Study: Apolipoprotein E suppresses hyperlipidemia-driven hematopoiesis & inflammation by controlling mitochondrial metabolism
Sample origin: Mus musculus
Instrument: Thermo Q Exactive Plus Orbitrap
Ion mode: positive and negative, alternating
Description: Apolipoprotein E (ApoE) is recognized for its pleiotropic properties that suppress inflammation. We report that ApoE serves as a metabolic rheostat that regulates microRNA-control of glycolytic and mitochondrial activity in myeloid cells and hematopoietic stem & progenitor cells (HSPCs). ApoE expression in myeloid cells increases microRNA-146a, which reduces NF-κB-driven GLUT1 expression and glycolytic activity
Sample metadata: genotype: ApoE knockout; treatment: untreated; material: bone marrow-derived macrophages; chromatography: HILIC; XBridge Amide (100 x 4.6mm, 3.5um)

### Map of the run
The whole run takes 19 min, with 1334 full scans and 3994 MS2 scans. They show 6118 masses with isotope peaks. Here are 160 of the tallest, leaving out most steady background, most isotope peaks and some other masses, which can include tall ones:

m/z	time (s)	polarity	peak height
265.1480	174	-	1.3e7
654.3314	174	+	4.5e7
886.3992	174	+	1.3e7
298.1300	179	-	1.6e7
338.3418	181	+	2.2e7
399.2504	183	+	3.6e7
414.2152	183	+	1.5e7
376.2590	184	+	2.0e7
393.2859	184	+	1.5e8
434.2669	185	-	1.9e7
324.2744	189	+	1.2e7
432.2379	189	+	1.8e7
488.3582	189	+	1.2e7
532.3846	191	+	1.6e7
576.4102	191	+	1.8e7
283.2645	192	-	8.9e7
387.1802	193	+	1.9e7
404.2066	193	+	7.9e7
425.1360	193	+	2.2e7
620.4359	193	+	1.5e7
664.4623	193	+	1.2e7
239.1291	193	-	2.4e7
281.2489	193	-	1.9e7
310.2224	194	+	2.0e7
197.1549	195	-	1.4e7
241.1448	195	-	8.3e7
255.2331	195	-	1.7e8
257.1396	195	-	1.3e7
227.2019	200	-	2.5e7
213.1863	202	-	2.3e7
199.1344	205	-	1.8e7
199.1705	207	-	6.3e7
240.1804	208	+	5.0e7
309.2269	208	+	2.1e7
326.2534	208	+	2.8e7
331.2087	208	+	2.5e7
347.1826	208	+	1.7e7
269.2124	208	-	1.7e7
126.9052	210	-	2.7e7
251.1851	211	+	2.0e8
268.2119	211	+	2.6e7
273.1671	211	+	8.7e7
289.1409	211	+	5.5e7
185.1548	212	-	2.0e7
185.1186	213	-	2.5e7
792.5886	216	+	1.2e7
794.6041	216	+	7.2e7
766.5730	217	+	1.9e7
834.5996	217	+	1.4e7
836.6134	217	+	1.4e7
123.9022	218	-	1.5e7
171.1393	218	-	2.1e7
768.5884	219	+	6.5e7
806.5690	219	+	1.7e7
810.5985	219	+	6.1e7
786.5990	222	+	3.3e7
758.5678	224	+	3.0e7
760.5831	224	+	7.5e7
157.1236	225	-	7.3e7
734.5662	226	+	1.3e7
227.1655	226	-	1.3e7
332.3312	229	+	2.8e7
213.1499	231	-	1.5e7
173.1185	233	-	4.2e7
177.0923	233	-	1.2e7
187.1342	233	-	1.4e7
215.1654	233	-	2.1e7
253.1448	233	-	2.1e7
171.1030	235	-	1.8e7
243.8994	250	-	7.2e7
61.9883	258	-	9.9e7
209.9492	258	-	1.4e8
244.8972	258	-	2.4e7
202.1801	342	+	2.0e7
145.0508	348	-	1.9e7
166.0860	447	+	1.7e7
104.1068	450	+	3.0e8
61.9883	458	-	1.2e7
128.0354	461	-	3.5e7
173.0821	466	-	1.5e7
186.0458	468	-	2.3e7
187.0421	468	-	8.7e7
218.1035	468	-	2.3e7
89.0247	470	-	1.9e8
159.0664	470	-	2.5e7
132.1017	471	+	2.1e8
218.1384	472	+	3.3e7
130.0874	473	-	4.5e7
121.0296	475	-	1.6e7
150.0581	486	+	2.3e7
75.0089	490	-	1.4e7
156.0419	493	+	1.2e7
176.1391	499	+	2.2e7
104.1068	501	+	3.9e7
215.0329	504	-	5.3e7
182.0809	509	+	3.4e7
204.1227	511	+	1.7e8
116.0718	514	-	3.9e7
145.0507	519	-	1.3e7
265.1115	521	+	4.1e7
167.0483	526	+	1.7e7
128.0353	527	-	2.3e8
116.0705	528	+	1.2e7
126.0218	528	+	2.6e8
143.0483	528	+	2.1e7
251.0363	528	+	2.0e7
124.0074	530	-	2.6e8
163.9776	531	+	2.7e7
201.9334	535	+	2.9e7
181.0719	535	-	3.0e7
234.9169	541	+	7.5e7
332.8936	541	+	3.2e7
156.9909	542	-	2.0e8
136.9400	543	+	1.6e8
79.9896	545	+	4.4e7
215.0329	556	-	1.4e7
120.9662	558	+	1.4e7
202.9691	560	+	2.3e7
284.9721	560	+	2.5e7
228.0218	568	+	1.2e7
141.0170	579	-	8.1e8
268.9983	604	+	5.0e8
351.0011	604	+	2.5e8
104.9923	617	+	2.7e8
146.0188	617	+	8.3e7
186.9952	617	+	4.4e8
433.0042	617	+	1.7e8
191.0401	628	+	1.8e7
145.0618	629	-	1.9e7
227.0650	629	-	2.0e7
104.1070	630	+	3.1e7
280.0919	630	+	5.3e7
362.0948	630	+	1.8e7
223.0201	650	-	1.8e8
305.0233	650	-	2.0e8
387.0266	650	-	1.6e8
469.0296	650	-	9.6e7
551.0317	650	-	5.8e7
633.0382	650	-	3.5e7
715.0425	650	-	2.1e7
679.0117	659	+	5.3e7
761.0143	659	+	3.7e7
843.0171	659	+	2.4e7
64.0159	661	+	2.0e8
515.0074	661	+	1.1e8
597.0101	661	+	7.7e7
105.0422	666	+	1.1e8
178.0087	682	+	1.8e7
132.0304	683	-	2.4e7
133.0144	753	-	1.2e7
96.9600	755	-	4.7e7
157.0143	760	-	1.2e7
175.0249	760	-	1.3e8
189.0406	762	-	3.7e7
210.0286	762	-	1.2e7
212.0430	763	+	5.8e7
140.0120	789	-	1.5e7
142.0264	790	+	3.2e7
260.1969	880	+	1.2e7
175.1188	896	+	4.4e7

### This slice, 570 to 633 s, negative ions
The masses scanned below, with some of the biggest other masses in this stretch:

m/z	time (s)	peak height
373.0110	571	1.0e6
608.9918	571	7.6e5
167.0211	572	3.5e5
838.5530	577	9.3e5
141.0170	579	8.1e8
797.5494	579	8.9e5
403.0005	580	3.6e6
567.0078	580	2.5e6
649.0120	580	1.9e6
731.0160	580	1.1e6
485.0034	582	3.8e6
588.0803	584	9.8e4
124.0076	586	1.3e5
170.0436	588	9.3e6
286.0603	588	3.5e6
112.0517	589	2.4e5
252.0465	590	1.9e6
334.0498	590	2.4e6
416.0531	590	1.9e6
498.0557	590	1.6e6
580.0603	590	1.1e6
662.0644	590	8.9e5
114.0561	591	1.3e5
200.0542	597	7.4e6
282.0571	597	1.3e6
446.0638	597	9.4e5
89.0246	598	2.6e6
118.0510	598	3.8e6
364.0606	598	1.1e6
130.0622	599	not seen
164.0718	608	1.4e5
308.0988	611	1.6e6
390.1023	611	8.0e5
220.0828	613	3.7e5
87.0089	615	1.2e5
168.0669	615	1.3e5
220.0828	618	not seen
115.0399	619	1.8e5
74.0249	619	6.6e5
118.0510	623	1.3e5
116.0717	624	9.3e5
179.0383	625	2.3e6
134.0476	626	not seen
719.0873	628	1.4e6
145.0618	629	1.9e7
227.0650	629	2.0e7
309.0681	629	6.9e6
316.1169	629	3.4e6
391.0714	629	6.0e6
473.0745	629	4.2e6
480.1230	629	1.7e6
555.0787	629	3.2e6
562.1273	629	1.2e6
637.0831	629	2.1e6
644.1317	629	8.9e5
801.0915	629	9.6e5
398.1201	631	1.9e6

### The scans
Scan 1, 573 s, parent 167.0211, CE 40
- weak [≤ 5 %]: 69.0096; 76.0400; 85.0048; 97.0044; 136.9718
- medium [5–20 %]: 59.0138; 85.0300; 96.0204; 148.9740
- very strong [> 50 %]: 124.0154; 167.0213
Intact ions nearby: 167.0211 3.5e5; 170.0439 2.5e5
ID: Formula C5H4N4O3, ion [M-H]-. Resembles Uric acid (O=c1[nH]c(=O)c2[nH]c(=O)[nH]c2[nH]1) but not peak for peak; possibly an isomer.

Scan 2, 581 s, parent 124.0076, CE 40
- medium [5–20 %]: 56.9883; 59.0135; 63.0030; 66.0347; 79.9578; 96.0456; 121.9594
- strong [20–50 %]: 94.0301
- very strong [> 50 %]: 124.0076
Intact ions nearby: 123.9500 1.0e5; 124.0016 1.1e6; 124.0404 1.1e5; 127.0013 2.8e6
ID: The ion is C2H6NO3S-. The spectrum may be mixed.

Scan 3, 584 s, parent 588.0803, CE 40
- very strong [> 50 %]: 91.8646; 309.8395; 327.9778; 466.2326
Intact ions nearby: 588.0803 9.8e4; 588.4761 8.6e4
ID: Reads as inorganic or metal-containing ion. (p = 0.65)

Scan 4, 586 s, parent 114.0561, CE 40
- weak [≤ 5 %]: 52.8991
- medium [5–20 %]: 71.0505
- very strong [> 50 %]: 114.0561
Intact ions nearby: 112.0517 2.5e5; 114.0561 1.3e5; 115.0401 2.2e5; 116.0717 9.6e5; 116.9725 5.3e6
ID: Neutral losses: HNCO to 71.0505. The ion is C5H8NO2-. This scan alone may not settle the call. (p = 0.94)

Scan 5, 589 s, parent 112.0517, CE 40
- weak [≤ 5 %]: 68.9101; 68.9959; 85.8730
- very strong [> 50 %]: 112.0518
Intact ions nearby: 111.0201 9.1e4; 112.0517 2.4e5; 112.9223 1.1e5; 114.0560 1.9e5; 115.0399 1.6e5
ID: The ion is C4H6N3O-.

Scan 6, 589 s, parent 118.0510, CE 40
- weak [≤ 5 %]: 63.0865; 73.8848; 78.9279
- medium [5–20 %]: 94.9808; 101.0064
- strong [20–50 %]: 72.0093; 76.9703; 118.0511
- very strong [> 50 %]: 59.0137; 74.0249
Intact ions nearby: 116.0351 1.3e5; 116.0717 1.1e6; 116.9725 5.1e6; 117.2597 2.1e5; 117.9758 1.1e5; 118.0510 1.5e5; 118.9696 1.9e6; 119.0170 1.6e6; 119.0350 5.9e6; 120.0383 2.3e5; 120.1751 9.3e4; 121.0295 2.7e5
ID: Neutral losses: C2H6O to 72.0093. Assigned ions: 74.0249 C2H4NO2-, 72.0093 C2H2NO2-, 59.0137 C2H3O2-. Likely formula C4H9NO3 ([M-H]-, ion C4H8NO3-). (p = 0.89).
Chance of each structure for C4H9NO3 [M-H]-: threonine, CC(O)C(N)C(=O)O (0.26); N-hydroxy-N-(2-hydroxyethyl)acetamide, CC(=O)N(O)CCO (0.09); .gamma.-Amino-.beta.-hydroxybutyric acid, NCC(O)CC(=O)O (0.08); N-ethoxy-N-hydroxyacetamide, CCON(O)C(C)=O (0.08); N-hydroxy-N-(1-hydroxyethyl)acetamide, CC(=O)N(O)C(C)O (0.05); something else (0.44)

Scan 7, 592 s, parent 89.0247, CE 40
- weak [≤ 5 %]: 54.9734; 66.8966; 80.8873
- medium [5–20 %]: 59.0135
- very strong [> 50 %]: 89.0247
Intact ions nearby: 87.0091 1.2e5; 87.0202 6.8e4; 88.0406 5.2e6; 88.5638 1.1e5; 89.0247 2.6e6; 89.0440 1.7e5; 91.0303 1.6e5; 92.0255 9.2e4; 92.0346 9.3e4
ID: Neutral losses: CH2O to 59.0135. Likely formula C3H6O3 ([M-H]-, ion C3H5O3-).

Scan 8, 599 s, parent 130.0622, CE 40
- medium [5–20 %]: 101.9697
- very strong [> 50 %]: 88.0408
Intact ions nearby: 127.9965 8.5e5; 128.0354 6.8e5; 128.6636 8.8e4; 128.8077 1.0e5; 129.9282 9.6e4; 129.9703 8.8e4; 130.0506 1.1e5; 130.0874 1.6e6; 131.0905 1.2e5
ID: Likely formula C4H9N3O2 ([M-H]-, ion C4H8N3O2-). This scan alone may not settle the call. (p = 0.80).
Chance of each structure for C4H9N3O2 [M-H]-: Creatine, CN(CC(=O)O)C(=N)N (0.32); 3-Guanidinopropionic acid, NC(N)=NCCC(=O)O (0.05); 2-carbamimidamidopropanoic acid, CC(NC(=N)N)C(=O)O (0.04); something else (0.59)

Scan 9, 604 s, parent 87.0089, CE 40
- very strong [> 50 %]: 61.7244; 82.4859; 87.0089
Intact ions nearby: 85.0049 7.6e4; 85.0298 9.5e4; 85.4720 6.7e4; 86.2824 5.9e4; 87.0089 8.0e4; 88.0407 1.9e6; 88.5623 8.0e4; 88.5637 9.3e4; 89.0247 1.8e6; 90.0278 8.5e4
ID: Best ion formula, uncertain: C3H3O3-. Possibly formed in the source.

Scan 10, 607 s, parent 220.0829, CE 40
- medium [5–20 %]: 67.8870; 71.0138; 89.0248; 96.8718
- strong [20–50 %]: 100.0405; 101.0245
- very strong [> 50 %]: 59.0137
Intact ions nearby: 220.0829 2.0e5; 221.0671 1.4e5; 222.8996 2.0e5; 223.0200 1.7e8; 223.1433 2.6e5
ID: Level 2: N-acetylglucosamine | C8H15NO6 | [M-H]- | C(C)(=O)NC1C(O)OC(CO)C(O)C1O Could also be N-Acetyl-D-Mannosamine (CC(=O)NC(C=O)C(O)C(O)C(O)CO).

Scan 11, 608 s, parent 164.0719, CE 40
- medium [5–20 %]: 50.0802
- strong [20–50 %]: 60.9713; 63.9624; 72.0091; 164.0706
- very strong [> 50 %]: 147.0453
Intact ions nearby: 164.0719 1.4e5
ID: Fragments: 147.0453 C9H7O2-, 72.0091 C2H2NO2-. Likely formula C9H11NO2 ([M-H]-, ion C9H10NO2-). (p = 0.98).
Chance of each structure for C9H11NO2 [M-H]-: Phenylalanine, NC(Cc1ccccc1)C(=O)O (0.41); something else (0.59)

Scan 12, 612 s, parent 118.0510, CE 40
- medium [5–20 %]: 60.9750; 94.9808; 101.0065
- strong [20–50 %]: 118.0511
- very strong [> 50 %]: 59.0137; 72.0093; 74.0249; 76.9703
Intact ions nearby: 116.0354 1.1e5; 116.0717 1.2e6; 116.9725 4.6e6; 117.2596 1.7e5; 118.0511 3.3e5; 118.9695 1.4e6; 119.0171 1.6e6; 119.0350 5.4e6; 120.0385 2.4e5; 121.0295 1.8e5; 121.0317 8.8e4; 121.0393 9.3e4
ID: Neutral losses: C2H6O to 72.0093. Assigned product ions: 74.0249 C2H4NO2-, 72.0093 C2H2NO2-, 59.0137 C2H3O2-. [M-H]- of C4H9NO3, probably threonine, CC(O)C(N)C(=O)O. (p = 0.71).
Chance of each structure for C4H9NO3 [M-H]-: threonine, CC(O)C(N)C(=O)O (0.71); 2,3-dihydroxybutanamide, CC(O)C(O)C(N)=O (0.16); something else (0.13)

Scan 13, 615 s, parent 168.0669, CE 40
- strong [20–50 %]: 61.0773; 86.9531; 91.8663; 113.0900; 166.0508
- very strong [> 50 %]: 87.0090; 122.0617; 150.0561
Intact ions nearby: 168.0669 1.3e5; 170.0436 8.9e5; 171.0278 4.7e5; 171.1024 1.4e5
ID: The ion is C8H10NO3-. (p = 0.96)

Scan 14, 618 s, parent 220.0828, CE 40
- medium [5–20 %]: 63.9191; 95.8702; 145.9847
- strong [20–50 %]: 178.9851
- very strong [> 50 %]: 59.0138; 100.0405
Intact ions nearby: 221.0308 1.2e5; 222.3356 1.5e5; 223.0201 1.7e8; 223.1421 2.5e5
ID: Likely formula C8H15NO6 ([M-H]-, ion C8H14NO6-). (p = 0.82). Class: Organooxygen compounds.
Chance of each structure for C8H15NO6 [M-H]-: N-Acetyl-D-Mannosamine, CC(=O)NC(C=O)C(O)C(O)C(O)CO (0.16); N-acetylglucosamine, CC(=O)NC1C(O)OC(CO)C(O)C1O (0.12); something else (0.72)

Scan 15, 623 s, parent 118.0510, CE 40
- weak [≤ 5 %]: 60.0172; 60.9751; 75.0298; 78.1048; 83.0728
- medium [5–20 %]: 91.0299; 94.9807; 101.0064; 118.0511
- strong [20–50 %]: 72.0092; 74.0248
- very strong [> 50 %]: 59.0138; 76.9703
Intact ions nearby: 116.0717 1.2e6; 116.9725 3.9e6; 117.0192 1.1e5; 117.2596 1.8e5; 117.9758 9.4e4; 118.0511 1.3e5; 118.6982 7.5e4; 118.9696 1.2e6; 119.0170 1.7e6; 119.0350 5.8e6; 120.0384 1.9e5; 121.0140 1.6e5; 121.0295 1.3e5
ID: Assigned product ions: 74.0248 C2H4NO2-, 72.0092 C2H2NO2-, 59.0138 C2H3O2-. Likely formula C4H9NO3 ([M-H]-, ion C4H8NO3-). (p = 0.99).
Chance of each structure for C4H9NO3 [M-H]-: .gamma.-Amino-.beta.-hydroxybutyric acid, NCC(O)CC(=O)O (0.38); threonine, CC(O)C(N)C(=O)O (0.11); N-ethoxy-N-hydroxyacetamide, CCON(O)C(C)=O (0.05); N-hydroxy-N-(2-hydroxyethyl)acetamide, CC(=O)N(O)CCO (0.03); something else (0.43)

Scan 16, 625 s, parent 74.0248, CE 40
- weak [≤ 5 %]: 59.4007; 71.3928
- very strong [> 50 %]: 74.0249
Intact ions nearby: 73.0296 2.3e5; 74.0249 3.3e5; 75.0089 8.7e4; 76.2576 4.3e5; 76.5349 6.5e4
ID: Best ion formula, uncertain: C2H4NO2-. This scan alone may not settle the call.

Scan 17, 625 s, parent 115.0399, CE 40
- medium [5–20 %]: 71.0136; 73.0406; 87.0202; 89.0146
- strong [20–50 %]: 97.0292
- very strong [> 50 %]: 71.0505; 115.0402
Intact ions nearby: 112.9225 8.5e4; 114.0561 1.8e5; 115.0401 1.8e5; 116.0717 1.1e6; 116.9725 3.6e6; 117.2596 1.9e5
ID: Likely formula C5H8O3 ([M-H]-, ion C5H7O3-). (p = 0.97).
Chance of each structure for C5H8O3 [M-H]-: 5-oxopentanoate, O=CCCCC(=O)O (0.12); 4-hydroxypent-3-enoic acid, CC(O)=CCC(=O)O (0.05); something else (0.83)

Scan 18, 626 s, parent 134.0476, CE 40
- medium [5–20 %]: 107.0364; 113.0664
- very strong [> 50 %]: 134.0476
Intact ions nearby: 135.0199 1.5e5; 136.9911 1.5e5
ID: Neutral losses: HCN to 107.0364. Likely formula C5H5N5 ([M-H]-, ion C5H4N5-). This scan alone may not settle the call. (p = 0.85).
Chance of each structure for C5H5N5 [M-H]-: Adenine, Nc1nc[nH]c2ncnc1-2 (0.39); 1H-Pyrazolo[3,4-d]pyrimidin-4-amine, Nc1ncnc2[nH]ncc12 (0.04); something else (0.57)

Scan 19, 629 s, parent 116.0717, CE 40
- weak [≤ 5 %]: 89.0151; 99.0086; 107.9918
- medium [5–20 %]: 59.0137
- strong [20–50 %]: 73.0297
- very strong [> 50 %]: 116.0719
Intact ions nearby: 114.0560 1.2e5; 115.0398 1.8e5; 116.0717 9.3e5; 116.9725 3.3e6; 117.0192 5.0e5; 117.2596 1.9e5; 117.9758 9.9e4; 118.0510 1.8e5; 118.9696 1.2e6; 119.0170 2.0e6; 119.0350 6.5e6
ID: The ion is C5H10NO2-. (p = 1.00)

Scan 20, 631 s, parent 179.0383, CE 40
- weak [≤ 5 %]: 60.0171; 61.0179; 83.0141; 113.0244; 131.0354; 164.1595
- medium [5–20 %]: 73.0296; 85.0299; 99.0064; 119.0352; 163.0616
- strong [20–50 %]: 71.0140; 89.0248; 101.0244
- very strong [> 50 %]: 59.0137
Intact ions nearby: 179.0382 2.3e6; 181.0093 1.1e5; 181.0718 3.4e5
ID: Assigned product ions: 101.0244 C4H5O3-, 89.0248 C3H5O3-, 71.0140 C3H3O2-, 59.0137 C2H3O2-. Likely formula C6H12O4S ([M-H]-, ion C6H11O4S-). (p = 0.86).
Chance of each structure for C6H12O4S [M-H]-: S5-methyl-5-thio-ribose, CSCC1OC(O)C(O)C1O (0.22); 2-(hydroxymethyl)-5-methylsulfanyloxolane-3,4-diol, CSC1OC(CO)C(O)C1O (0.12); 2-(hydroxymethyl)-5-sulfanyloxane-3,4-diol, OCC1OCC(S)C(O)C1O (0.03); 2-(sulfanylmethyl)oxane-3,4,5-triol, OC1COC(CS)C(O)C1O (in silico) (0.03); something else (0.60)

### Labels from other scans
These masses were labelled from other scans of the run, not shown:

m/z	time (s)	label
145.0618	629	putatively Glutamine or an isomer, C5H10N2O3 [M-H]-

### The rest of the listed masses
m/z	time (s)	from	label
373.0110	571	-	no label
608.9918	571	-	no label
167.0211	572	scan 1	tentatively Uric acid or an isomer, C5H4N4O3 [M-H]-
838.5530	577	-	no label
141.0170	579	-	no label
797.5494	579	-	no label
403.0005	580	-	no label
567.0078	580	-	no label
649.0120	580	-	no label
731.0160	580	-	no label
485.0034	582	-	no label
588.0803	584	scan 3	probably an inorganic or metal-containing ion
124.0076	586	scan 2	probably C2H6NO3S- (the spectrum may be mixed)
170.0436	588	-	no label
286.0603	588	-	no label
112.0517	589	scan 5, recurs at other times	probably C4H6N3O- (perhaps background, or a peak's tail)
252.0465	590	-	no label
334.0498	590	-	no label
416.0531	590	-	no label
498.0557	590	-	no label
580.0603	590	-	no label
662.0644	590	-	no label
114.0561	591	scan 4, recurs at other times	probably C5H8NO2- (perhaps background, or a peak's tail)
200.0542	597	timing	probably [M-H+CH3COONa]- of the molecule that gives 118.0510 (likely threonine)
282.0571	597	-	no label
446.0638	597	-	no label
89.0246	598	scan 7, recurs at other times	probably C3H6O3 [M-H]- (perhaps background, or a peak's tail)
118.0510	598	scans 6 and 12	likely threonine, C4H9NO3 [M-H]-
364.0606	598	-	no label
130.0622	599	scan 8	probably C4H9N3O2 [M-H]- (not in the survey scan, so doubtful)
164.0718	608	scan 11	probably C9H11NO2 [M-H]-
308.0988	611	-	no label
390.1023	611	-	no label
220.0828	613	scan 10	putatively N-acetylglucosamine or an isomer, C8H15NO6 [M-H]-
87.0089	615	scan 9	tentatively C3H3O3-
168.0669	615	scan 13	C8H10NO3-
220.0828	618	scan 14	probably C8H15NO6 [M-H]- (not in the survey scan, so doubtful)
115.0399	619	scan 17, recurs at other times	probably C5H8O3 [M-H]- (perhaps background, or a peak's tail)
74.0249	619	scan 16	tentatively C2H4NO2-
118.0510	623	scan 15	probably C4H9NO3 [M-H]-
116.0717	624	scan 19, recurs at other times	C5H10NO2- (perhaps background, or a peak's tail)
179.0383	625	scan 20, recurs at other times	probably C6H12O4S [M-H]- (perhaps background, or a peak's tail)
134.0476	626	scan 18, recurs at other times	probably C5H5N5 [M-H]- (not in the survey scan, so doubtful) (perhaps background, or a peak's tail)
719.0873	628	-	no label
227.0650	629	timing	probably [M-H+CH3COONa]- of the molecule that gives 145.0618 (putatively Glutamine or an isomer)
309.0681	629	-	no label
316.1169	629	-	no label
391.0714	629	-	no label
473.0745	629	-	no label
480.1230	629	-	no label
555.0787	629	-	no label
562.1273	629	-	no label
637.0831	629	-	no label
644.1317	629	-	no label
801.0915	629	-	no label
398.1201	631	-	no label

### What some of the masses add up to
- At 598 s, 2 masses probably come from one molecule, likely threonine (C4H9NO3): 118.0510 [M-H]- and 200.0542 [M-H+CH3COONa]-.
- At 629 s, 2 masses probably come from one molecule, putatively Glutamine or an isomer (C5H10N2O3): 145.0618 [M-H]- and 227.0650 [M-H+CH3COONa]-.